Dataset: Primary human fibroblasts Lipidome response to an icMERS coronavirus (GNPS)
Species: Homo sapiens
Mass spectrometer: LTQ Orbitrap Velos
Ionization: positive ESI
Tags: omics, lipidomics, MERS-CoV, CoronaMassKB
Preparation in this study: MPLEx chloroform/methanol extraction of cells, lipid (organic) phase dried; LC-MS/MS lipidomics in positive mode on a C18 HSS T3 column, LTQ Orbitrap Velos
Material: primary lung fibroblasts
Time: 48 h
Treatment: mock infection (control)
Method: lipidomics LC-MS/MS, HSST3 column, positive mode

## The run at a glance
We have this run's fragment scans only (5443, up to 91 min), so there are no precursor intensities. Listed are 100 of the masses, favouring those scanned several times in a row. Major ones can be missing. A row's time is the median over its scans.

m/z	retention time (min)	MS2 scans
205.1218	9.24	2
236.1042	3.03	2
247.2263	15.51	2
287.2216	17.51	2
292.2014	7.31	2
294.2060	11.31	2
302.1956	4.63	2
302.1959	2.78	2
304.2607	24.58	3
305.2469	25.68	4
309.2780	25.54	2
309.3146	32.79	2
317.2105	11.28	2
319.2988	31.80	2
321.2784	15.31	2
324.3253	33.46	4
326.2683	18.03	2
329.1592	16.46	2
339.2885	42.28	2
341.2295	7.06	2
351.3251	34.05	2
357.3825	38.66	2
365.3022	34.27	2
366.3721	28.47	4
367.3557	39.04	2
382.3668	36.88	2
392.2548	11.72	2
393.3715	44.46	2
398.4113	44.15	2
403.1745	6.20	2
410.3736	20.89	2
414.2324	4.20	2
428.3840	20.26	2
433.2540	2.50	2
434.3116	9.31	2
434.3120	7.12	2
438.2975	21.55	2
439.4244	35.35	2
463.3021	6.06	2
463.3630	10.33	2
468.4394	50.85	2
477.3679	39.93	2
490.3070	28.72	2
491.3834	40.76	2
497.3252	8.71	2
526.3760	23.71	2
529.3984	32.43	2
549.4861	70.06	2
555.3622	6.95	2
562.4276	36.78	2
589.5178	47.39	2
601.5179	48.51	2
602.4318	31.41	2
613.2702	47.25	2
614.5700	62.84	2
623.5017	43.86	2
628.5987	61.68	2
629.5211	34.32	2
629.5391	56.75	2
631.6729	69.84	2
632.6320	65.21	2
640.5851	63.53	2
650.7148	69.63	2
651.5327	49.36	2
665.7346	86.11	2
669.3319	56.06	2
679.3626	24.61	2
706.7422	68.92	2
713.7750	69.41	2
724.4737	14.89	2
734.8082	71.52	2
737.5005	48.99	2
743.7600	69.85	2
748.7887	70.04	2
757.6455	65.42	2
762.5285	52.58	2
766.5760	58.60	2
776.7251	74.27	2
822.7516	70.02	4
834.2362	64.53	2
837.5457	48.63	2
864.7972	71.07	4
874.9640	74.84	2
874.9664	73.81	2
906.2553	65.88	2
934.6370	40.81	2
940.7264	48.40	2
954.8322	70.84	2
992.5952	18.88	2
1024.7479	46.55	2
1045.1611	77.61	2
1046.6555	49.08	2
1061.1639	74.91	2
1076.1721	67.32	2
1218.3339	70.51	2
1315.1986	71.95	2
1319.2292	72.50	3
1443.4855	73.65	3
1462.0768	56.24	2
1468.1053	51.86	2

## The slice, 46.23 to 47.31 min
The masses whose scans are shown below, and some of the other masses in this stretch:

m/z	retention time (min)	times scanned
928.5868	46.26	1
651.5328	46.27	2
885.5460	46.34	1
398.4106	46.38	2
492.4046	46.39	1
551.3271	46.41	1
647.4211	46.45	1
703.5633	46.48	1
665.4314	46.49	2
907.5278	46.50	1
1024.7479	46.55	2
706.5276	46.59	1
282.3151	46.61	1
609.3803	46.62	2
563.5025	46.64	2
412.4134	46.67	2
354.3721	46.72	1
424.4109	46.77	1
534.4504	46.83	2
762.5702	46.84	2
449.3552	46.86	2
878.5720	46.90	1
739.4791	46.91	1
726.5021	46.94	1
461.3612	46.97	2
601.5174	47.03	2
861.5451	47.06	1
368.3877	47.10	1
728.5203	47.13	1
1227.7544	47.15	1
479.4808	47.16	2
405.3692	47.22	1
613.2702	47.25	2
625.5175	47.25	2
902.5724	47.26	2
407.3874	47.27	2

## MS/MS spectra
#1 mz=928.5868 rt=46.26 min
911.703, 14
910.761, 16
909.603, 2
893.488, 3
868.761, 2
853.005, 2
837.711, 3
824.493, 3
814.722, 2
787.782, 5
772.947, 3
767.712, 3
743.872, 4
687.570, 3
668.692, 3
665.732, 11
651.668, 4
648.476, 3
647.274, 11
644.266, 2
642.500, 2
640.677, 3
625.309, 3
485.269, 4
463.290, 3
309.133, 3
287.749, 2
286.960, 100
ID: Ion formula probably C49H87NO13P+.
Fragment ions:
- m/z 485.269 C32H37O4+

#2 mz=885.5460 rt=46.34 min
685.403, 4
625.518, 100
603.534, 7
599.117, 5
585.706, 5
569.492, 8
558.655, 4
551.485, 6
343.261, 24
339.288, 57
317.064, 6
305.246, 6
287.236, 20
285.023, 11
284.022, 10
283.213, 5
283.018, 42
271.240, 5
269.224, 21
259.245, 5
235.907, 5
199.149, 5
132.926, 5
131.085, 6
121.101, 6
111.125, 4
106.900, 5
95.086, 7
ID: Ion C47H82O13P+, likely [M+H]+ of C47H81O13P; structure open. Class: Glycerophospholipids. This scan alone may not settle the call.
Fragment ions:
- m/z 685.403 C36H62O10P+
- m/z 603.534 C39H71O4+
- m/z 569.492 C38H65O3+
- m/z 551.485 C38H63O2+
- m/z 343.261 C23H35O2+
- m/z 339.288 C21H39O3+
- m/z 305.246 C20H33O2+
- m/z 287.236 C20H31O+
- m/z 271.240 C20H31+
- m/z 269.224 C20H29+
- m/z 199.149 C15H19+
- m/z 131.085 C10H11+
- m/z 121.101 C9H13+
- m/z 95.086 C7H11+

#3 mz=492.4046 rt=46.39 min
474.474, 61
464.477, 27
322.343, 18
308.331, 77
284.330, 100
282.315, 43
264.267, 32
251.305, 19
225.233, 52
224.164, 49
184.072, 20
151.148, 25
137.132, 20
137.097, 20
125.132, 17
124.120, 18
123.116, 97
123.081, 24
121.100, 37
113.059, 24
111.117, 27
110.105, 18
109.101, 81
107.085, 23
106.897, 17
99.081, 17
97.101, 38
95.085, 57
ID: Ranked ion formulas (unconfirmed): C30H54NO4+, score 0.52. The first would be C30H53NO4 as [M+H]+. If C30H54NO4+: assigned product ions: 308.331 C21H42N+, 284.330 C19H42N+, 282.315 C19H40N+, 264.267 C18H34N+, 224.164 C13H22NO2+, 151.148 C11H19+, 137.132 C10H17+, 125.132 C9H17+, 123.116 C9H15+, 123.081 C8H11O+, 121.100 C9H13+, 113.059 C6H9O2+, 111.117 C8H15+, 109.101 C8H13+, 107.085 C8H11+, 99.081 C6H11O+, 97.101 C7H13+, 95.085 C7H11+. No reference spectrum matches.

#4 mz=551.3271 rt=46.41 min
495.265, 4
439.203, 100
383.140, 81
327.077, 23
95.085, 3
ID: [M+H]+ of C34H47O4P; a weak lead is bis(2,4-ditert-butylphenyl) phenyl phosphate, CC(C)(C)c1ccc(OP(=O)(Oc2ccccc2)Oc2ccc(C(C)(C)C)cc2C(C)(C)C)c(C(C)(C)C)c1 or something close to it.
Fragment ions:
- m/z 495.265 C30H40O4P+
- m/z 439.203 C26H32O4P+
- m/z 383.140 C22H24O4P+
- m/z 327.077 C18H16O4P+
Structure candidates for C34H47O4P [M+H]+, most likely first:
- bis(2,4-ditert-butylphenyl) phenyl phosphate, CC(C)(C)c1ccc(OP(=O)(Oc2ccccc2)Oc2ccc(C(C)(C)C)cc2C(C)(C)C)c(C(C)(C)C)c1, p=0.33
- something else, p=0.67

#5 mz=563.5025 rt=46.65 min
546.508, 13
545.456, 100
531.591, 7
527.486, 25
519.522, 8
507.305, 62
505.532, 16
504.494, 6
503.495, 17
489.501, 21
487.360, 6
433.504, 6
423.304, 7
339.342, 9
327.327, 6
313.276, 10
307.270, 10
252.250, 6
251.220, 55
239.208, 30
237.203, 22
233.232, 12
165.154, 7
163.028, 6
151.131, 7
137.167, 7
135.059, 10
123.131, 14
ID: Ion formula probably C36H67O4+. Much of the strong signal is not assigned to this ion.

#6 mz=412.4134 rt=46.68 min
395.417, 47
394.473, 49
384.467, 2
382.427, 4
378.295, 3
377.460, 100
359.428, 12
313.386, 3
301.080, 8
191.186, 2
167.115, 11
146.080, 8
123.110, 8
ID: Ion formula probably C26H54NO2+. Much of the strong signal is not assigned to this ion.

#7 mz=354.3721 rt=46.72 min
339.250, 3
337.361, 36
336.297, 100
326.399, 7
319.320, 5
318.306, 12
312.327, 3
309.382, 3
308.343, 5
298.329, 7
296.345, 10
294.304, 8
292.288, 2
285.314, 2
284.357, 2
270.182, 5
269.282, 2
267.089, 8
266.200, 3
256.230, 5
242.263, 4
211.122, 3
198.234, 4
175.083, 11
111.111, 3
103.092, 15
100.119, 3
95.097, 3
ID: Ion formula probably C23H48NO+. This scan alone may not settle the call.

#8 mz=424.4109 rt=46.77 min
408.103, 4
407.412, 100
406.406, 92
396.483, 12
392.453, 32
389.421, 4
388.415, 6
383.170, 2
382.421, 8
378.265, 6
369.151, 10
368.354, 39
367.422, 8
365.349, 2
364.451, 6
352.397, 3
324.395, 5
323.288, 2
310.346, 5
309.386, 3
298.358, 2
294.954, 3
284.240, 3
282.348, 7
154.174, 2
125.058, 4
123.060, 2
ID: Ion formula probably C27H54NO2+. This scan alone may not settle the call.
Fragment ions:
- m/z 406.406 C27H52NO+
- m/z 310.346 C21H44N+

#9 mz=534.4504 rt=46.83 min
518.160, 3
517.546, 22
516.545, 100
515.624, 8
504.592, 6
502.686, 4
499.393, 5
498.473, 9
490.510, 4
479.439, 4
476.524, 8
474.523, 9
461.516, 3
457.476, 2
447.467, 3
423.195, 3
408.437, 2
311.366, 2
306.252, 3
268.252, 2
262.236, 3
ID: Ion formula probably C33H60NO4+. This scan alone may not settle the call. Much of the strong signal is not assigned to this ion.

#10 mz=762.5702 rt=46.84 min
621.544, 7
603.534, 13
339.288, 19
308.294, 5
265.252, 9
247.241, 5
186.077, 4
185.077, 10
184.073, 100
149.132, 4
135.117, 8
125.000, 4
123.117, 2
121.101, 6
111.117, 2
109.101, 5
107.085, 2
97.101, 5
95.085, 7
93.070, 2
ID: Fragments with one fitting formula: 135.117 C10H15+, 121.101 C9H13+, 97.101 C7H13+, 95.085 C7H11+. No confident formula. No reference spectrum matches.

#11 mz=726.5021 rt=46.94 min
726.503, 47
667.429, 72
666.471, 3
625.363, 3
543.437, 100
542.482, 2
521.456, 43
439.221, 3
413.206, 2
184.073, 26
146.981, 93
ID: Ion C38H74NNaO8P+, likely [M+Na]+ of C38H74NO8P; structure open.
Fragment ions:
- m/z 726.503 C38H74NNaO8P+ precursor
- m/z 667.429 C35H65NaO8P+
- m/z 146.981 C2H5NaO4P+

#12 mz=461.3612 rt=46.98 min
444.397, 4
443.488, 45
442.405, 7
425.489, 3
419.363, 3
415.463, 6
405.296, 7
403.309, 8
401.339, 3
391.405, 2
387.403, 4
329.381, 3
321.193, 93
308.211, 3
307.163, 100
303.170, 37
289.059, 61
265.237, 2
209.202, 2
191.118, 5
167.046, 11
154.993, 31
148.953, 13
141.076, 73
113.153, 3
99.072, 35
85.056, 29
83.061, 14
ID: The ion is C29H49O4+. This scan alone may not settle the call. Much of the strong signal is not assigned to this ion.

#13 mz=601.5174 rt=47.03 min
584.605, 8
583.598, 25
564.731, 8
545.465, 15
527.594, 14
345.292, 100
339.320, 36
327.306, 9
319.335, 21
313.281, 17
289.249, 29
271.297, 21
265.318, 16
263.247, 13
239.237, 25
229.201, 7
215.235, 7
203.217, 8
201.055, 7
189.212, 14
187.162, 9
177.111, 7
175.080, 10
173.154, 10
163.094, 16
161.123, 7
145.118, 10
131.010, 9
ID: The ion is C39H69O4+. This scan alone may not settle the call. Much of the strong signal is not assigned to this ion.

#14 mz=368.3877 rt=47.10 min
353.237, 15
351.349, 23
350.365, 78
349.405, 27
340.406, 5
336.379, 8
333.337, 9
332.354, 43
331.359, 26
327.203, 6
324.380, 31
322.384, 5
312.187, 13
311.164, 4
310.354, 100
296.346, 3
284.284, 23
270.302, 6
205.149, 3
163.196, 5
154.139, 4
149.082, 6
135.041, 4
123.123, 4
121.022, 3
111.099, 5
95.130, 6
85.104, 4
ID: Ion formula probably C24H50NO+. This scan alone may not settle the call.

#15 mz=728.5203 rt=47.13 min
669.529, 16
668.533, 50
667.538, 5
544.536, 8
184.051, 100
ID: Ion C40H75NO8P+, likely [M+H]+ of C40H74NO8P; structure open. This scan alone may not settle the call.
Fragment ions:
- m/z 184.051 C12H8O2+•

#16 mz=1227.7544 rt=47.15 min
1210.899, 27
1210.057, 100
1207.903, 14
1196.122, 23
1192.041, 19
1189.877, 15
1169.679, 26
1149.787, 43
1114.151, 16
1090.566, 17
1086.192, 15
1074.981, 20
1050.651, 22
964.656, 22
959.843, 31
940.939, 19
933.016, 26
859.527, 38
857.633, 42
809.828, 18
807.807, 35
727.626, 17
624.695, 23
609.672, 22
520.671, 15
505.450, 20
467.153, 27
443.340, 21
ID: Ion formula probably C60H111N2O23+. Another ion of the same compound would help confirm this.

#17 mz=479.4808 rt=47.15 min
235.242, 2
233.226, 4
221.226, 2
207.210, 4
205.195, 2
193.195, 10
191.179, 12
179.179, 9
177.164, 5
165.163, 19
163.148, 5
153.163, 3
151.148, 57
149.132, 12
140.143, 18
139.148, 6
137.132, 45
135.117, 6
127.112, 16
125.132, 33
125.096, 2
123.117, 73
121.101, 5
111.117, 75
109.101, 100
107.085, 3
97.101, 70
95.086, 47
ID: Tentatively the lipid FA 32:1 (C32H62O2, [M+H]+). This scan alone may not settle the call.
Fragment ions:
- m/z 193.195 C14H25+
- m/z 191.179 C14H23+
- m/z 179.179 C13H23+
- m/z 177.164 C13H21+
- m/z 165.163 C12H21+
- m/z 163.148 C12H19+
- m/z 151.148 C11H19+
- m/z 149.132 C11H17+
- m/z 139.148 C10H19+
- m/z 137.132 C10H17+
- m/z 135.117 C10H15+
- m/z 127.112 C8H15O+
- m/z 125.132 C9H17+
- m/z 123.117 C9H15+
- m/z 121.101 C9H13+
- m/z 111.117 C8H15+
- m/z 109.101 C8H13+
- m/z 97.101 C7H13+
- m/z 95.086 C7H11+

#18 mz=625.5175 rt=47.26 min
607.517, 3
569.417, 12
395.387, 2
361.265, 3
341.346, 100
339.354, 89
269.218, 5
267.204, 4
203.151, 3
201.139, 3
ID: The ion is C41H69O4+. This scan alone may not settle the call. Much of the strong signal is not assigned to this ion.

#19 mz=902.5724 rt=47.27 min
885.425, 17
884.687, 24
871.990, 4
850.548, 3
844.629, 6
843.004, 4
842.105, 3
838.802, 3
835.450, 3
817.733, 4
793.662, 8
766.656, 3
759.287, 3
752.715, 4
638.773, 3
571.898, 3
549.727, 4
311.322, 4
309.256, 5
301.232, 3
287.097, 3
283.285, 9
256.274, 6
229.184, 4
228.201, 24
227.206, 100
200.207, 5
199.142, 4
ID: Ion formula probably C47H85NO13P+. Much of the strong signal is not assigned to this ion.

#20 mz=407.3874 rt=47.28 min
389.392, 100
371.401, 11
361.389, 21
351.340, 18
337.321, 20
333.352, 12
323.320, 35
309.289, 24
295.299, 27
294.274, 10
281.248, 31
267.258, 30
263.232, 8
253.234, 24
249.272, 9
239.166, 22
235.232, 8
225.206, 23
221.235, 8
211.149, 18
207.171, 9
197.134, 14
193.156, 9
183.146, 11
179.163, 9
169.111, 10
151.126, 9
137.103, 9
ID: The ion is C27H51O2+. This scan alone may not settle the call. Much of the strong signal is not assigned to this ion.

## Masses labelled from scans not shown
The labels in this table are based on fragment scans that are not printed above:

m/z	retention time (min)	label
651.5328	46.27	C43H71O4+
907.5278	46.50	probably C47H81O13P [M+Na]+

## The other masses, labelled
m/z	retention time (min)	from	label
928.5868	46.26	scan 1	tentatively C49H87NO13P+
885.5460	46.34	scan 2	probably C47H81O13P [M+H]+
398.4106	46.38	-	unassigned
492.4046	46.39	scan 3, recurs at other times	unassigned (perhaps background, or a peak's tail)
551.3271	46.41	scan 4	tentatively bis(2,4-ditert-butylphenyl) phenyl phosphate or an isomer, C34H47O4P [M+H]+, usually a lab contaminant
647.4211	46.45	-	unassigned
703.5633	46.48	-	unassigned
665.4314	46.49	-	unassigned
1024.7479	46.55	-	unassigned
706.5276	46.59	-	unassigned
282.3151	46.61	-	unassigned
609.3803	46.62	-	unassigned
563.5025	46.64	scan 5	tentatively C36H67O4+ (the spectrum may be mixed)
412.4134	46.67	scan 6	tentatively C26H54NO2+ (the spectrum may be mixed)
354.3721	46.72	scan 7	tentatively C23H48NO+
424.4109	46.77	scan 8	tentatively C27H54NO2+
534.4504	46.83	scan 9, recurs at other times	tentatively C33H60NO4+ (the spectrum may be mixed) (perhaps background, or a peak's tail)
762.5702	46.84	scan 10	unassigned
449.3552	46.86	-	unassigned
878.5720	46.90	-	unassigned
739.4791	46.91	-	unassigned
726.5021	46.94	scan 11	probably C38H74NO8P [M+Na]+
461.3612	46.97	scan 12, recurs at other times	probably C29H49O4+ (the spectrum may be mixed) (perhaps background, or a peak's tail)
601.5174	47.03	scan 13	probably C39H69O4+ (the spectrum may be mixed)
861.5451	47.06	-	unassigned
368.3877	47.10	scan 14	tentatively C24H50NO+
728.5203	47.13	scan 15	probably C40H74NO8P [M+H]+
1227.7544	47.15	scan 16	tentatively C60H111N2O23+
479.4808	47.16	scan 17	tentatively FA 32:1, C32H62O2 [M+H]+
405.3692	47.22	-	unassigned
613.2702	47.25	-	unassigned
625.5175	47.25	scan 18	probably C41H69O4+ (the spectrum may be mixed)
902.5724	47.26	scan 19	tentatively C47H85NO13P+ (the spectrum may be mixed)
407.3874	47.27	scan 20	probably C27H51O2+ (the spectrum may be mixed)